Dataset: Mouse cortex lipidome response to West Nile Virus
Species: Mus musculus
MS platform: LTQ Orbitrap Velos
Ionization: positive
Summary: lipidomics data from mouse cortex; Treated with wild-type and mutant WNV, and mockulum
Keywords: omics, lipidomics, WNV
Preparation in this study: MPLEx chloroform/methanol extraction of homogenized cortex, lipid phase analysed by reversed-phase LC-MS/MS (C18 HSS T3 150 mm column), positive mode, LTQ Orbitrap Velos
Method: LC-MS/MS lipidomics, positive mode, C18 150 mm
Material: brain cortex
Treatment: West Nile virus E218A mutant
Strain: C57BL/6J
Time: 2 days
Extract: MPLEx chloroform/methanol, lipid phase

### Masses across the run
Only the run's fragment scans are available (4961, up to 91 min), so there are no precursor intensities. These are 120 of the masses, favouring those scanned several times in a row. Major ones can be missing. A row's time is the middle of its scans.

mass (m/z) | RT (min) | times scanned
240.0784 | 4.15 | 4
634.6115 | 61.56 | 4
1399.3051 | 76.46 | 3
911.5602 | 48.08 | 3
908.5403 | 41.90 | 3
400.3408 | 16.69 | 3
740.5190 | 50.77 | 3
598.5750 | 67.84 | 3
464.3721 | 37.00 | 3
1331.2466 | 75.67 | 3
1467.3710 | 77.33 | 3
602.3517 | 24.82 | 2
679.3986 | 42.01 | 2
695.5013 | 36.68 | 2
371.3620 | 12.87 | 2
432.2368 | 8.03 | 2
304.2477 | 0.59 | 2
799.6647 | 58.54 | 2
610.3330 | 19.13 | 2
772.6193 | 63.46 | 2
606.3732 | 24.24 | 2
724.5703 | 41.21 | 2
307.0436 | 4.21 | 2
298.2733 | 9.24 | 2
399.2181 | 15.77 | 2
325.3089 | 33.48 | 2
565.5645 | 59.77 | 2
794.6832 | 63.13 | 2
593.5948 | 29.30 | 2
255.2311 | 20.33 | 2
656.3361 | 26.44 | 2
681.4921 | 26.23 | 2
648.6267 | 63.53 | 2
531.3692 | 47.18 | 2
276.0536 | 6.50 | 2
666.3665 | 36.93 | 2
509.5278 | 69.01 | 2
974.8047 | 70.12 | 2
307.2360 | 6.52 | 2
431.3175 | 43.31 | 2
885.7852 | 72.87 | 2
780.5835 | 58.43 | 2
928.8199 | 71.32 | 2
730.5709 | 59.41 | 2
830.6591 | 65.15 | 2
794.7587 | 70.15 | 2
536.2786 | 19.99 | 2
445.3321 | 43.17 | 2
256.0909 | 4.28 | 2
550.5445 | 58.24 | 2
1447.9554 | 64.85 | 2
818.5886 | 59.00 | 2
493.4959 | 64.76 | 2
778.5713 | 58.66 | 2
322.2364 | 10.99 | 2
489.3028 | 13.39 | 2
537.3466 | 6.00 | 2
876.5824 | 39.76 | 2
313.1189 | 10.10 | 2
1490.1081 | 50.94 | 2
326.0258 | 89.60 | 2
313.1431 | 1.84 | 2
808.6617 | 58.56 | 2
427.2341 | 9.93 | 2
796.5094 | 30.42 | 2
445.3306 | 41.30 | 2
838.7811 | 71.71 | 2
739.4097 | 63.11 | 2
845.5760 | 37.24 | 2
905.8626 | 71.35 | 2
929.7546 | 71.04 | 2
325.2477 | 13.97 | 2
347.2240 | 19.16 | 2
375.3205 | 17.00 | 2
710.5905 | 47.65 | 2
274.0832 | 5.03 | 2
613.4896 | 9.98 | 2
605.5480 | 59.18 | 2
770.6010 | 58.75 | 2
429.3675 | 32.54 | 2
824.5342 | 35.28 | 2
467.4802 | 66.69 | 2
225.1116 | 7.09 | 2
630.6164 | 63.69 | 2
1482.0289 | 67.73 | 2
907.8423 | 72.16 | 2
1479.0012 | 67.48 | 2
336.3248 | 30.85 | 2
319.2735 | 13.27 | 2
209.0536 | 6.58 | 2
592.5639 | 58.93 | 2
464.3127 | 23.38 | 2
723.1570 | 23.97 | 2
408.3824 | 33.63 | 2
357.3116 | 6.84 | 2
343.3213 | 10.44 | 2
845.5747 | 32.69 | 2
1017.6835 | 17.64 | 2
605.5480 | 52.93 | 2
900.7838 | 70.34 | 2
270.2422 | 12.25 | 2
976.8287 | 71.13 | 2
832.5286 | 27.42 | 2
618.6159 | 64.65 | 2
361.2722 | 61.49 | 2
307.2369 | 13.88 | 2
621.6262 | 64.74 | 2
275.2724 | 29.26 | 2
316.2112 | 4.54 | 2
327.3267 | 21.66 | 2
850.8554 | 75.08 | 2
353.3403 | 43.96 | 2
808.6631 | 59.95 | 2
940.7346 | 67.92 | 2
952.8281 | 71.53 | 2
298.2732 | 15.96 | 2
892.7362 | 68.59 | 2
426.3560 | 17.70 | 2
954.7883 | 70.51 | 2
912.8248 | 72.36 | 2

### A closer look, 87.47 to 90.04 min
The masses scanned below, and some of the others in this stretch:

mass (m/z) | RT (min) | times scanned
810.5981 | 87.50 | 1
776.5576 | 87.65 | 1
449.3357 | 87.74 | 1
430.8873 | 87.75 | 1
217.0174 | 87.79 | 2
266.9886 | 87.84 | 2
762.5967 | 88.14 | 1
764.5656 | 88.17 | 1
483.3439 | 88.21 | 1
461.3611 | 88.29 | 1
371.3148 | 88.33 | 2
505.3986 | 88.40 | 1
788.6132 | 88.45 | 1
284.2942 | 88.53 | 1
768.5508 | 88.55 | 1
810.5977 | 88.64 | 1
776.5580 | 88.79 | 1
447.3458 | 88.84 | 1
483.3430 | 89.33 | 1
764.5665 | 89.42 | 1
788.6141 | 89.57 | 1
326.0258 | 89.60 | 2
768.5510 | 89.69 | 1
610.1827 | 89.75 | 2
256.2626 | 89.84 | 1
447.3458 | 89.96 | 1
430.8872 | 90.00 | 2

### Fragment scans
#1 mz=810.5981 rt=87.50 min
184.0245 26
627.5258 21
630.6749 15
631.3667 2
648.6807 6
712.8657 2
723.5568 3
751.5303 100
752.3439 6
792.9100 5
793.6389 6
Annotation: Ion formula probably C46H85NO8P+. (p = 0.72). Likely class: Glycerophospholipids.
Peak formulas, by exact mass: 751.5303: C43H76O8P+; 184.0245: C7H6NO5+

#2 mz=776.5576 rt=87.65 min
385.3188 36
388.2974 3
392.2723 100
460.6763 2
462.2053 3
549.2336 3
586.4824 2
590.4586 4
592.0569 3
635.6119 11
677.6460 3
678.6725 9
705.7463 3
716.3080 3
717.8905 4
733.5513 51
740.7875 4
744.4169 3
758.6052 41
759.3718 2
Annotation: Ion formula probably C45H79NO7P+. A better scan would help confirm this. (p = 0.72).
Peak formulas, by exact mass: 733.5513: C44H78O6P+

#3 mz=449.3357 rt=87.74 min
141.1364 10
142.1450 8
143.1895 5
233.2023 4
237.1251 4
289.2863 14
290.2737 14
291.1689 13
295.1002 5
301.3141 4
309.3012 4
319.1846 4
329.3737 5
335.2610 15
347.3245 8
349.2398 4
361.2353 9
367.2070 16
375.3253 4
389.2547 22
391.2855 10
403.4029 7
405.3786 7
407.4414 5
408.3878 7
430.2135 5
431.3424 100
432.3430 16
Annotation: Ion formula probably C26H45N2O4+. A better scan would help confirm this.

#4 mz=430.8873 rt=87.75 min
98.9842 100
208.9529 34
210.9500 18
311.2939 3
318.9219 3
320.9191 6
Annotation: Reads as inorganic or metal-containing ion. (p = 0.80)

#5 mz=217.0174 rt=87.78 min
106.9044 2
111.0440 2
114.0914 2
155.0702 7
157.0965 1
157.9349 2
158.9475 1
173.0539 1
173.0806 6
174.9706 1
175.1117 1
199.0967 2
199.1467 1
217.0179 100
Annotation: Mass differences fit C3H6 to 174.9706. Small ions: 111.0440 C6H7O2+.

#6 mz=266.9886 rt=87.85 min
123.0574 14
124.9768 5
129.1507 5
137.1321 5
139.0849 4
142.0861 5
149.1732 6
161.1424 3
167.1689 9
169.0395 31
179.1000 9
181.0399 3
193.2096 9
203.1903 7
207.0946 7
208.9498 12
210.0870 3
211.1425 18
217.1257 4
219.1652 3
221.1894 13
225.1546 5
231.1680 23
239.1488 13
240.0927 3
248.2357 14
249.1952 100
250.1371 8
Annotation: Reads as inorganic or metal-containing ion. A better scan would help confirm this. (p = 0.78)

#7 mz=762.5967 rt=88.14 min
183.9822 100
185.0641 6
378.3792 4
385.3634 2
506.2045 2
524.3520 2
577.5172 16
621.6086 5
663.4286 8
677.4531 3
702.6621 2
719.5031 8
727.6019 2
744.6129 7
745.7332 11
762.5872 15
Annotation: Ion formula probably C42H85NO8P+. Much of the strong signal is not assigned to this ion.

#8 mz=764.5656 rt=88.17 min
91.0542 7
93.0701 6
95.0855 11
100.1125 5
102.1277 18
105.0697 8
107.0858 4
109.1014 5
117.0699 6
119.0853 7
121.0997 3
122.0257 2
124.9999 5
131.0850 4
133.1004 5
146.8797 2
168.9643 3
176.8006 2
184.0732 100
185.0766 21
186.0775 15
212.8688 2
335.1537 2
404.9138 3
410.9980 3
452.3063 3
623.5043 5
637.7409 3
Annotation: Small ions: 119.0853 C9H11+, 117.0699 C9H9+, 109.1014 C8H13+, 105.0697 C8H9+, 102.1277 C6H16N+, 95.0855 C7H11+, 93.0701 C7H9+, 91.0542 C7H7+.

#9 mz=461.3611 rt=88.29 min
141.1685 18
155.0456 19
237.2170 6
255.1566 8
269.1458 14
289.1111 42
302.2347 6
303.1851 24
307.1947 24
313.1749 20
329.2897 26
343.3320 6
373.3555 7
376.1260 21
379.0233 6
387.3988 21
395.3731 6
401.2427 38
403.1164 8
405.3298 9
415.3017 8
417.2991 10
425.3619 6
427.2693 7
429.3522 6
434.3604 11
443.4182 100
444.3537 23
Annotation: Ion formula probably C29H49O4+. A better scan would help confirm this. Much of the strong signal is not assigned to this ion.

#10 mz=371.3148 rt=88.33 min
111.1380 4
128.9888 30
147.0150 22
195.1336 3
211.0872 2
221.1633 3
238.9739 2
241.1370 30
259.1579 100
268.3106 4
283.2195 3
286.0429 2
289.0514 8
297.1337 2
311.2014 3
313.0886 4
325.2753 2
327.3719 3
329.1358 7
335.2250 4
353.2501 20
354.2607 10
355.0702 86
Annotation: Composition C22H43O4+; not identified further. A better scan would help confirm this. Much of the strong signal is not assigned to this ion.

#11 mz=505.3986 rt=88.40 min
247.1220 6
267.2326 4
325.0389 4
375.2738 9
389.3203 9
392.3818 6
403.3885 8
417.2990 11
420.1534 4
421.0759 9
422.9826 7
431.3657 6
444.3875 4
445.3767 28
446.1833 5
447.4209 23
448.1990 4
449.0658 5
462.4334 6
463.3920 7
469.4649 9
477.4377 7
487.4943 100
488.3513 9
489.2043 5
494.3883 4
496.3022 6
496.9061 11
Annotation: Ion formula probably C30H53N2O4+. A better scan would help confirm this. Much of the strong signal is not assigned to this ion.

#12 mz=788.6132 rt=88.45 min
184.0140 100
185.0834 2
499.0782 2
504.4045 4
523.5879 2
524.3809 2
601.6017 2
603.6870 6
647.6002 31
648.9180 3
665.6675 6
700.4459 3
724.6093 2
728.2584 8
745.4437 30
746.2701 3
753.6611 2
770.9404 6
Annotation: Fragments are those of a phosphatidylethanolamine. Mass fits PE 39:1, C44H86NO8P, as [M+H]+.
Peak formulas, by exact mass: 647.6002: C42H79O4+

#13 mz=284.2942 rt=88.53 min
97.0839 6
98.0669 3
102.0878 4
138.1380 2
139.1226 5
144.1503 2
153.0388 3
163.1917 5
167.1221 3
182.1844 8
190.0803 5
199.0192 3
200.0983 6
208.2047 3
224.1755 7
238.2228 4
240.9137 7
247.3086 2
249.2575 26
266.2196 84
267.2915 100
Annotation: Mass differences fit H2O + NH3 to 249.2575.

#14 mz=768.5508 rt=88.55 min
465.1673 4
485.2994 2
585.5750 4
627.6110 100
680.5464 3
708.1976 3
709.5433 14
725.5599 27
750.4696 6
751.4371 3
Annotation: Ion formula probably C43H79NO8P+. Much of the strong signal is not assigned to this ion.

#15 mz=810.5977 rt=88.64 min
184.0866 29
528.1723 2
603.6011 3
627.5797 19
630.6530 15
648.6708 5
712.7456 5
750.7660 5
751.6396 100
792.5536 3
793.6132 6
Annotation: Ion formula probably C46H85NO8P+. Much of the strong signal is not assigned to this ion.

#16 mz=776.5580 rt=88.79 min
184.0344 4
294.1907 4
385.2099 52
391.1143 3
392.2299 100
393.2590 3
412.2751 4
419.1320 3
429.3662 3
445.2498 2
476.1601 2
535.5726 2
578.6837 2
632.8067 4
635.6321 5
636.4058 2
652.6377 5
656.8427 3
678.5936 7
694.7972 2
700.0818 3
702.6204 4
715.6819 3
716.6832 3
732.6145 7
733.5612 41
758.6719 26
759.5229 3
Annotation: Ion formula probably C45H79NO7P+. A better scan would help confirm this.

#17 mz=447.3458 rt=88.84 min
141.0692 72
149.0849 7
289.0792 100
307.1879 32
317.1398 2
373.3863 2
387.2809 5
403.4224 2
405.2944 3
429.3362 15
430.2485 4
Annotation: Composition C28H47O4+; not identified further. A better scan would help confirm this.

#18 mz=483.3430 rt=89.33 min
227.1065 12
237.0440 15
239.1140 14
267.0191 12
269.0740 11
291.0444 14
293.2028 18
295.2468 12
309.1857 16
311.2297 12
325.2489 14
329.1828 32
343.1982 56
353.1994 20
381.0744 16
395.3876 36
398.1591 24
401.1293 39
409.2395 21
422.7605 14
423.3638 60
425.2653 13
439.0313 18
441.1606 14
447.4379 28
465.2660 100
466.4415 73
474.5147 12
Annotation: Ion formula probably C29H48NaO4+. A better scan would help confirm this.

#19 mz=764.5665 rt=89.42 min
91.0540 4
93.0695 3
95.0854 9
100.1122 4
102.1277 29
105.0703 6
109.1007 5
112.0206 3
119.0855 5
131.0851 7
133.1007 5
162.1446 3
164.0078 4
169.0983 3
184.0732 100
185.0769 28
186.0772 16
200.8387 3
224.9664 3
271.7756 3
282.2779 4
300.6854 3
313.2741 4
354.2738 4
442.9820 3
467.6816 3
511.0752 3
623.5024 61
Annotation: Small ions: 131.0851 C10H11+, 105.0703 C8H9+, 102.1277 C6H16N+, 95.0854 C7H11+.

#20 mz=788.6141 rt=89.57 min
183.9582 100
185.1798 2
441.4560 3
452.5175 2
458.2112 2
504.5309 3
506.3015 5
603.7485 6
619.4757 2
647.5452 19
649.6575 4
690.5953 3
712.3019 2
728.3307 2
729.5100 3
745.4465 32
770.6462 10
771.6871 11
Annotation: Ion formula probably C44H87NO8P+.

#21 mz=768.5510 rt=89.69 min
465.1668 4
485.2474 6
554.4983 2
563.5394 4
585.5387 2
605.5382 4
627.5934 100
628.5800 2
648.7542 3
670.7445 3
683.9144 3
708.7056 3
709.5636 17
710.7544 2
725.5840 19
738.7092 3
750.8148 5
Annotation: Ion formula probably C43H79NO8P+.

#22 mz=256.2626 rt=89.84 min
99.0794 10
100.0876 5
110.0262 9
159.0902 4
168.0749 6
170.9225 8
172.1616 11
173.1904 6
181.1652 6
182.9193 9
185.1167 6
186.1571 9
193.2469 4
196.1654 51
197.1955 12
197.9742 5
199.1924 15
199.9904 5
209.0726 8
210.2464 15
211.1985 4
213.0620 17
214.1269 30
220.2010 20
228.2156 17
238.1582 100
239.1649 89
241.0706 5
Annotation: Ion formula probably C16H34NO+. Much of the strong signal is not assigned to this ion.

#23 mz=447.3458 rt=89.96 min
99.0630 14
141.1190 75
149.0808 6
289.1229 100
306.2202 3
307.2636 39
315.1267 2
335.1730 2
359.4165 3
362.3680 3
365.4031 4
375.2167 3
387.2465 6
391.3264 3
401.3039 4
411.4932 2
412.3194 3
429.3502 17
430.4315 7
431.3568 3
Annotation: Ion formula probably C28H47O4+. Much of the strong signal is not assigned to this ion.

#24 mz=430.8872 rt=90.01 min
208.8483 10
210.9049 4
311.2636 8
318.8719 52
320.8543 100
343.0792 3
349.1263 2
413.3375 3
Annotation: Reads as inorganic or metal-containing ion. A better scan would help confirm this. (p = 0.78)

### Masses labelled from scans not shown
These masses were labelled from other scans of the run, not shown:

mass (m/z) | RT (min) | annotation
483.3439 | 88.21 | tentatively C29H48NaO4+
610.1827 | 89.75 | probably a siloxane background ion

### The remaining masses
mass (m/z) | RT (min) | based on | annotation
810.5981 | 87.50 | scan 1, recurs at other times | tentatively C46H85NO8P+ (perhaps background, or a peak's tail)
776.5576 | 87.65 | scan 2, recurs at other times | tentatively C45H79NO7P+ (perhaps background, or a peak's tail)
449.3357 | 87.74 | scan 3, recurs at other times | tentatively C26H45N2O4+ (perhaps background, or a peak's tail)
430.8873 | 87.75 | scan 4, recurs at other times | probably an inorganic or metal-containing ion (perhaps background, or a peak's tail)
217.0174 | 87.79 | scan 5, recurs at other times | not assigned (perhaps background, or a peak's tail)
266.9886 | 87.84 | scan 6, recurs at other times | probably an inorganic or metal-containing ion (perhaps background, or a peak's tail)
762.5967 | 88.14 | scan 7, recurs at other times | tentatively C42H85NO8P+ (the spectrum may be mixed) (perhaps background, or a peak's tail)
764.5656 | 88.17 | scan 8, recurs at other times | not assigned (perhaps background, or a peak's tail)
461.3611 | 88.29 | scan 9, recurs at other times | tentatively C29H49O4+ (the spectrum may be mixed) (perhaps background, or a peak's tail)
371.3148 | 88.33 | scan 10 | probably C22H43O4+ (the spectrum may be mixed)
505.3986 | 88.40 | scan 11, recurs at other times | tentatively C30H53N2O4+ (the spectrum may be mixed) (perhaps background, or a peak's tail)
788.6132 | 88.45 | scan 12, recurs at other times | PE 39:1, C44H86NO8P [M+H]+ (perhaps background, or a peak's tail)
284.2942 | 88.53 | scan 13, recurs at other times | not assigned (perhaps background, or a peak's tail)
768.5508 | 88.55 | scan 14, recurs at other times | tentatively C43H79NO8P+ (the spectrum may be mixed) (perhaps background, or a peak's tail)
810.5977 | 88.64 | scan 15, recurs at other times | tentatively C46H85NO8P+ (the spectrum may be mixed) (perhaps background, or a peak's tail)
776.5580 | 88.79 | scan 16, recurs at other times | tentatively C45H79NO7P+ (perhaps background, or a peak's tail)
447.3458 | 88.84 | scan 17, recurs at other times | probably C28H47O4+ (perhaps background, or a peak's tail)
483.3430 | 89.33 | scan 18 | tentatively C29H48NaO4+
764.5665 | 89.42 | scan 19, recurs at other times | not assigned (perhaps background, or a peak's tail)
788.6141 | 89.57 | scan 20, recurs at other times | tentatively C44H87NO8P+ (perhaps background, or a peak's tail)
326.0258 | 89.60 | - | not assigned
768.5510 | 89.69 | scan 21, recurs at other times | tentatively C43H79NO8P+ (perhaps background, or a peak's tail)
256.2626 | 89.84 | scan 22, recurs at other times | tentatively C16H34NO+ (the spectrum may be mixed) (perhaps background, or a peak's tail)
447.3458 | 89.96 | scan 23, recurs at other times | tentatively C28H47O4+ (the spectrum may be mixed) (perhaps background, or a peak's tail)
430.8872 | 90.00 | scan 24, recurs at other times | probably an inorganic or metal-containing ion (perhaps background, or a peak's tail)